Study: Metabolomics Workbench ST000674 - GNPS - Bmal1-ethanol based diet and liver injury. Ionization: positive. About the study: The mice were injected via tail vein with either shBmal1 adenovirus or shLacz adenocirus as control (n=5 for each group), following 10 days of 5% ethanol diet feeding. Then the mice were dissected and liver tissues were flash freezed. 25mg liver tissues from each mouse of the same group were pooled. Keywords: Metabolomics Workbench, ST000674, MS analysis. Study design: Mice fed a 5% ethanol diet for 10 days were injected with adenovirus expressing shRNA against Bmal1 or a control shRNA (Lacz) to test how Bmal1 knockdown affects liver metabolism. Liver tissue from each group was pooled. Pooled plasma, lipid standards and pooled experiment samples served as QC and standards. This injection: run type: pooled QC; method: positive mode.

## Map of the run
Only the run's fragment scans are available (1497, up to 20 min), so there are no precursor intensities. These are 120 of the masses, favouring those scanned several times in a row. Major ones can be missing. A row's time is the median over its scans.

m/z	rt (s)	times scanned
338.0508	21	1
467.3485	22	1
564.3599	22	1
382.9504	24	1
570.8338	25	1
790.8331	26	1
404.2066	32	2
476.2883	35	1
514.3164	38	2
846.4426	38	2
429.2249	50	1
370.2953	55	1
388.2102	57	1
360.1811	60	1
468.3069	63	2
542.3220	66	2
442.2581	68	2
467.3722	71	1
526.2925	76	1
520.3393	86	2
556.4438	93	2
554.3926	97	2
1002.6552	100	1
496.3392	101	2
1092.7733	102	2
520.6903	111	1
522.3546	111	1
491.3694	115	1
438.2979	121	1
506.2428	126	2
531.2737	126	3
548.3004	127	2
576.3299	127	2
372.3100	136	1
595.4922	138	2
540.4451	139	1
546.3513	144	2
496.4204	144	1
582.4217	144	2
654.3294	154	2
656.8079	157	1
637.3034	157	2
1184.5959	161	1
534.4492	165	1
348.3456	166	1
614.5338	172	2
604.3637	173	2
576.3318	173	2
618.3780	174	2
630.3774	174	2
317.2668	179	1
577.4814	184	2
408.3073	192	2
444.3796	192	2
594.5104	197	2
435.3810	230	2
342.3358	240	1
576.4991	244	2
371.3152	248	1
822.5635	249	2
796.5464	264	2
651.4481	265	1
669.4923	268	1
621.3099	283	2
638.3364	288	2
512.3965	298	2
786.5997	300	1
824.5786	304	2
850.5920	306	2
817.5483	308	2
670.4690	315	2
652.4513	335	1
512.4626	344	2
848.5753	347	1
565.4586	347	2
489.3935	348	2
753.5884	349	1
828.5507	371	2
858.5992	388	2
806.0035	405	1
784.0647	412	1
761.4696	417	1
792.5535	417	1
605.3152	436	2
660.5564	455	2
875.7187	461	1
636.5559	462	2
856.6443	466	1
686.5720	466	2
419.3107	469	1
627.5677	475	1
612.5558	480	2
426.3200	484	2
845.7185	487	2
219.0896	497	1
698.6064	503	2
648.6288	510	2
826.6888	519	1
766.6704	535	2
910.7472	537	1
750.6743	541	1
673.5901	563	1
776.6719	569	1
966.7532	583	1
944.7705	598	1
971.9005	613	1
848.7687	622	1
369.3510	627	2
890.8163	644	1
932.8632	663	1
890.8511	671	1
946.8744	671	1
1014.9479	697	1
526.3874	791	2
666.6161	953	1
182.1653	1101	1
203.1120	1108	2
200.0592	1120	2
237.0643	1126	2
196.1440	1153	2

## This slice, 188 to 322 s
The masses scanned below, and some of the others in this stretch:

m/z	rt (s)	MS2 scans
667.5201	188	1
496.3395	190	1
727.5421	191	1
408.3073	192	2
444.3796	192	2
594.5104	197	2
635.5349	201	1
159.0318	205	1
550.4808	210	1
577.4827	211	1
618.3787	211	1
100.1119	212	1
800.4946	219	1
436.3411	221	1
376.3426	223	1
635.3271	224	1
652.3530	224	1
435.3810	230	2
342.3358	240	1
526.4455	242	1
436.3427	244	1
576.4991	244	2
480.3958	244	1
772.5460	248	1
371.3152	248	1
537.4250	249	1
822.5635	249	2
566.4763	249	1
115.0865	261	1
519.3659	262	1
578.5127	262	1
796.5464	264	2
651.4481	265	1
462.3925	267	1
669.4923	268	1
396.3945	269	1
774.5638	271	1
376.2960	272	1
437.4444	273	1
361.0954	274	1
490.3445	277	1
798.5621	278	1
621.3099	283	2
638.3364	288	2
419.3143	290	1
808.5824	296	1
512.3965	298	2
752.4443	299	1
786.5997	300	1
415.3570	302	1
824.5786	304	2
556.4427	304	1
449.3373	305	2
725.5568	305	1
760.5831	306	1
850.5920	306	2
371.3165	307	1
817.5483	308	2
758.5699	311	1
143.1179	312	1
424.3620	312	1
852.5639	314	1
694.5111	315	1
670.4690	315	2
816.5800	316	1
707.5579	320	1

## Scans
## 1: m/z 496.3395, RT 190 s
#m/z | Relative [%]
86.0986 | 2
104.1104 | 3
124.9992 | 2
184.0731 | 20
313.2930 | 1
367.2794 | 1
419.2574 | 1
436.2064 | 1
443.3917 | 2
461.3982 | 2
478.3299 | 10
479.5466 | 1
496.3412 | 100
Tentative composition C24H51NO7P+. Confidence 0.84. Likely class: Glycerophospholipids. Another ion of the same compound would help confirm this.
Assigned peaks:
- 496.3412 C24H51NO7P+ precursor
- 478.3299 C24H49NO6P+ (loss of H2O)
- 419.2574 C21H40O6P+
- 184.0731 C5H15NO4P+
- 124.9992 C2H6O4P+

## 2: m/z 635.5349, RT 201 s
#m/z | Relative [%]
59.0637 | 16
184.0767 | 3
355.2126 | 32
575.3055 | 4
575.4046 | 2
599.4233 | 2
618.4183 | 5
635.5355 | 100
Tentative composition C38H71N2O5+. Another ion of the same compound would help confirm this.

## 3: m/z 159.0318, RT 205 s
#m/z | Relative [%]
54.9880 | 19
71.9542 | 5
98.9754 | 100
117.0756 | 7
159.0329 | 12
Likely inorganic or metal-containing ion. Confidence 0.80.

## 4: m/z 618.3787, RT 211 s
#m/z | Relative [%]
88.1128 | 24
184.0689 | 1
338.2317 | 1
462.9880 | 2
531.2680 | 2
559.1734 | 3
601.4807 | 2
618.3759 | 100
Low-mass fragments fit 88.1128 C5H14N+. Candidate ion formulas, none certain: C38H52NO6+ 0.29. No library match.

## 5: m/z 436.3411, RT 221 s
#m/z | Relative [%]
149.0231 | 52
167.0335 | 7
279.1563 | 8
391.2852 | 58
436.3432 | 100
Likely formula C26H42O4 ([M+NH4]+, ion C26H46NO4+). Confidence 0.94. Likely class: Benzene and substituted derivatives.
Assigned peaks:
- 436.3432 C26H46NO4+ precursor
- 391.2852 C24H39O4+ (loss of C2H7N)
- 167.0335 C8H7O4+
- 149.0231 C8H5O3+

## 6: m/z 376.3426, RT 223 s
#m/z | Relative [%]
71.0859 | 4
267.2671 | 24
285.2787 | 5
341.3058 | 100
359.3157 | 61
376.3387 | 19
Likely formula C21H42O4 ([M+NH4]+, ion C21H46NO4+). Confidence 1.00.
Assigned peaks:
- 376.3387 C21H46NO4+ precursor
- 359.3157 C21H43O4+ (loss of NH3)
- 341.3058 C21H41O3+ (loss of H2O + NH3)
- 285.2787 C18H37O2+ (loss of C3H9NO2)
- 71.0859 C5H11+

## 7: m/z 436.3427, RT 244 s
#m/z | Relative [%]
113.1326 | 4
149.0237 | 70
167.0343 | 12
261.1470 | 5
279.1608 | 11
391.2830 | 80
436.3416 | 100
Likely formula C26H42O4 ([M+NH4]+, ion C26H46NO4+). Confidence 0.94.
Assigned peaks:
- 436.3416 C26H46NO4+ precursor
- 391.2830 C24H39O4+ (loss of C2H7N)
- 167.0343 C8H7O4+
- 149.0237 C8H5O3+
- 113.1326 C8H17+

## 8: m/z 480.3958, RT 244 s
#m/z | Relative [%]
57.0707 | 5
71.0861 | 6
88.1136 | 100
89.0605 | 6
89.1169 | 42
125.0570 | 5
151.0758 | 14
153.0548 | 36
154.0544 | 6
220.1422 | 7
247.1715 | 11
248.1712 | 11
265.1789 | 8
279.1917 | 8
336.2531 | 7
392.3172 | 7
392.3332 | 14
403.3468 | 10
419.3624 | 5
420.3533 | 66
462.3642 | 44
Low-mass fragments fit 153.0548 C8H9O3+, 151.0758 C9H11O2+, 89.0605 C4H9O2+, 71.0861 C5H11+. Formula: undetermined. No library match.

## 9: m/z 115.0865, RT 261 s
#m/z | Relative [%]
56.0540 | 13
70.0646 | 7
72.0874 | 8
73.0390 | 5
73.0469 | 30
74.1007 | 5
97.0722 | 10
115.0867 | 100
Tentative composition C5H11N2O+.

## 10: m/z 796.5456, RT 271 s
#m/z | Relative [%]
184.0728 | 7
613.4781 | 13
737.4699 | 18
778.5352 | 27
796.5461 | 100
Tentatively the lipid PC 34:2;O (C42H80NO9P, [M+Na]+). Another ion of the same compound would help confirm this. Confidence 0.70.
Assigned peaks:
- 796.5461 C42H80NNaO9P+ precursor
- 778.5352 C42H78NNaO8P+ (loss of H2O)
- 737.4699 C39H71NaO9P+ (loss of C3H9N)

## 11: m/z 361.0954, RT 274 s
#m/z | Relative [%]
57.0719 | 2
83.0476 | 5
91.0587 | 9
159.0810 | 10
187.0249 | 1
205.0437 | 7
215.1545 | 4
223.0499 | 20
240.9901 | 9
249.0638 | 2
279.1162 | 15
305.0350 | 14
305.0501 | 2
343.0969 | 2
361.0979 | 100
Tentative composition C15H23O6P2+. May be an in-source fragment.

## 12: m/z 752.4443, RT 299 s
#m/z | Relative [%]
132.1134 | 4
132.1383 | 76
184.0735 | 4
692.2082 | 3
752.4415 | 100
Low-mass fragments fit 132.1383 C7H18NO+. Candidate ion formulas, none certain: C40H63N3NaO9+ 0.09. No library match.

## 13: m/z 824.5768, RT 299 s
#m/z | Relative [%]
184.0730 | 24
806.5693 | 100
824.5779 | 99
Tentative composition C46H83NO9P+. Confidence 0.59.
Assigned peaks:
- 824.5779 C46H83NO9P+ precursor
- 806.5693 C46H81NO8P+ (loss of H2O)
- 184.0730 C5H15NO4P+

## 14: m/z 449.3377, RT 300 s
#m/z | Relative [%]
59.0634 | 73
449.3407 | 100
Tentative composition C29H46NaO2+. Another ion of the same compound would help confirm this.

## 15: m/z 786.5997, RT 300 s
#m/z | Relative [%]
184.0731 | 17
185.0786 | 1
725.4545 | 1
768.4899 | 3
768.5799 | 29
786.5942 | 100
PC 36:2, C44H84NO8P, [M+H]+; phosphatidylcholine by its class-specific fragments. Only the total of carbons and double bonds is known.
Assigned peaks:
- 786.5942 C44H85NO8P+ precursor
- 184.0731 C5H15NO4P+

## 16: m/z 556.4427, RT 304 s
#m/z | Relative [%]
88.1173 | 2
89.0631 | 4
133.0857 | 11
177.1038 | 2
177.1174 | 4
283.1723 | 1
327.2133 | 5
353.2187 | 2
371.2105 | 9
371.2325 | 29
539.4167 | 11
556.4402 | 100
Tentative composition C28H62NO9+. The call may need more than this one scan.

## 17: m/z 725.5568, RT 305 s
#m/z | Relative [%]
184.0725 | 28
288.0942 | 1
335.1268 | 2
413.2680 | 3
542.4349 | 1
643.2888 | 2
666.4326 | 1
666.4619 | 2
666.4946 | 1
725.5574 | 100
Probably SM 36:4;O2, C41H77N2O6P, as [M+H]+. Confidence 0.89.
Assigned peaks:
- 725.5574 C41H78N2O6P+ precursor
- 542.4349 C31H61NO4P+ (loss of C10H17NO2)
- 184.0725 C5H15NO4P+

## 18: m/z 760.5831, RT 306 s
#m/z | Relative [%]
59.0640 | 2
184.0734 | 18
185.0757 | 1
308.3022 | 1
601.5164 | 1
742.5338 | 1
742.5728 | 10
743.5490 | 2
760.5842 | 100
Level 3: PC 34:1 | C42H82NO8P | [M+H]+. Sum composition; the individual chains are not resolved.
Assigned peaks:
- 760.5842 C42H83NO8P+ precursor
- 742.5728 C42H81NO7P+ (loss of H2O)
- 184.0734 C5H15NO4P+

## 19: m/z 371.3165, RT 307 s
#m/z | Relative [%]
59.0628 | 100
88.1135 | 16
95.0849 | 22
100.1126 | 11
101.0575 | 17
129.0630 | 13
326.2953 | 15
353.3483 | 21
Losses from the precursor: CH3NO to 326.2953. Low-mass fragments fit 100.1126 C6H14N+, 95.0849 C7H11+. Formula: undetermined. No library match.

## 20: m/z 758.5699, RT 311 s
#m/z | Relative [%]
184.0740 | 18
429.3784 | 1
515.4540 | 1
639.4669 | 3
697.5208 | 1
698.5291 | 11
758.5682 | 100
Level 3: PC 34:2 | C42H80NO8P | [M+H]+. Sum composition; the individual chains are not resolved.
Assigned peaks:
- 758.5682 C42H81NO8P+ precursor
- 184.0740 C5H15NO4P+

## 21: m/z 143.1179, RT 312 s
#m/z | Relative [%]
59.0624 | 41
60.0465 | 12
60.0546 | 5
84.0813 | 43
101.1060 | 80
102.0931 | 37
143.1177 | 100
Tentative composition C7H15N2O+. Another ion of the same compound would help confirm this.

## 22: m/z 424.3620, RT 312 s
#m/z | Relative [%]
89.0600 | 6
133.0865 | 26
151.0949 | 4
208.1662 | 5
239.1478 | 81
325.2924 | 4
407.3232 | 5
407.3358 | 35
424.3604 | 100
Losses from the precursor: NH3 to 407.3358. Low-mass fragments fit 133.0865 C6H13O3+, 89.0600 C4H9O2+. Possible markers: 133.0865 (polyethylene glycol unit). Formula: undetermined. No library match.

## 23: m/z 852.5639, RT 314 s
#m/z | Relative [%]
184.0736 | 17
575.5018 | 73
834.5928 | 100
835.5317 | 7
Composition C43H83NO13P+; not identified further.

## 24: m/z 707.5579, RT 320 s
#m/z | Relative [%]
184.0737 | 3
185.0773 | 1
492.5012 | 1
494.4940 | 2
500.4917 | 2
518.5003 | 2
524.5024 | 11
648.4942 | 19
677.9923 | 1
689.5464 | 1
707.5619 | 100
Candidate ion formulas, none certain: C41H75N2O7+ 0.62. If right, neutral C41H74N2O7, [M+H]+. If C41H75N2O7+: assigned product ions: 689.5464 C41H73N2O6+, 524.5024 C33H66NO3+, 494.4940 C32H64NO2+. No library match.

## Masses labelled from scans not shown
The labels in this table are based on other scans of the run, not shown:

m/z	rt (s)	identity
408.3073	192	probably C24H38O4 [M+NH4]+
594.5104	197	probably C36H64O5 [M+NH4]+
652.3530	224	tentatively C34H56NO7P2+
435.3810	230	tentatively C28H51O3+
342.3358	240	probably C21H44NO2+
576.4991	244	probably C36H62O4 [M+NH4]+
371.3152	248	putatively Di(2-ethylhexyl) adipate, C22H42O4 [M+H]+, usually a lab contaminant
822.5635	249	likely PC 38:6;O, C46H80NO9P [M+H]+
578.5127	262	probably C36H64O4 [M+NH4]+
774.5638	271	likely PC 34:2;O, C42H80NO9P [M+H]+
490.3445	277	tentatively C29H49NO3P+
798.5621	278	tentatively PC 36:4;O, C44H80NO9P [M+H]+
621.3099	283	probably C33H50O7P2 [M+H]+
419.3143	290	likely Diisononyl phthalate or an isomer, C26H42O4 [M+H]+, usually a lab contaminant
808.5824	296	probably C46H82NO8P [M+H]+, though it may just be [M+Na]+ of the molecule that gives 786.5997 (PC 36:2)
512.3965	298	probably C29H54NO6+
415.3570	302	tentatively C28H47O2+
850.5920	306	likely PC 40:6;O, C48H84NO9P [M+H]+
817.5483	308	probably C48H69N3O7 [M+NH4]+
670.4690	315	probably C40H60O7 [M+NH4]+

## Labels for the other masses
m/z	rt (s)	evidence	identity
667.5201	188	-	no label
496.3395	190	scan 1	tentatively C24H51NO7P+
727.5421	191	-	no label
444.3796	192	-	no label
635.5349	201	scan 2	tentatively C38H71N2O5+
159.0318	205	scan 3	probably an inorganic or metal-containing ion
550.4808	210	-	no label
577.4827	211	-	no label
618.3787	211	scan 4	no label
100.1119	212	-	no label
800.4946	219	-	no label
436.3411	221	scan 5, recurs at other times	probably C26H42O4 [M+NH4]+ (perhaps background, or a peak's tail)
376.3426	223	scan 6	probably C21H42O4 [M+NH4]+
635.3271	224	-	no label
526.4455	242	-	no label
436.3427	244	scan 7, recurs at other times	probably C26H42O4 [M+NH4]+ (perhaps background, or a peak's tail)
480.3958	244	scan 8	no label
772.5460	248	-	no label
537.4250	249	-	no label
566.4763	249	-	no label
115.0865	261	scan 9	tentatively C5H11N2O+
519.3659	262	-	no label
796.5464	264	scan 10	tentatively PC 34:2;O, C42H80NO9P [M+Na]+
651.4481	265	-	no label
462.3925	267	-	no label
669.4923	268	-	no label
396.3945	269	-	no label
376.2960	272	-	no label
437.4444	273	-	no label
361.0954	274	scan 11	tentatively C15H23O6P2+
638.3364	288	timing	probably [M+NH4]+ of the molecule that gives 621.3099 (C33H50O7P2)
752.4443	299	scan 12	no label
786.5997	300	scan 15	PC 36:2, C44H84NO8P [M+H]+
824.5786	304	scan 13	tentatively C46H83NO9P+
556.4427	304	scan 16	tentatively C28H62NO9+
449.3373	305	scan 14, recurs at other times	tentatively C29H46NaO2+ (perhaps background, or a peak's tail)
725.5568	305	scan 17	likely SM 36:4;O2, C41H77N2O6P [M+H]+
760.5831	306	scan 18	PC 34:1, C42H82NO8P [M+H]+
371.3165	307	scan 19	no label
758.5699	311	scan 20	PC 34:2, C42H80NO8P [M+H]+
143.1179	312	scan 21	tentatively C7H15N2O+
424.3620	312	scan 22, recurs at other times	no label (perhaps background, or a peak's tail)
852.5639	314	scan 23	probably C43H83NO13P+
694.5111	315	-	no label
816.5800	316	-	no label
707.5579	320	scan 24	no label

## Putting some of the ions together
- At 283 s, 2 masses probably come from one molecule, C33H50O7P2: 621.3099 [M+H]+ and 638.3364 [M+NH4]+.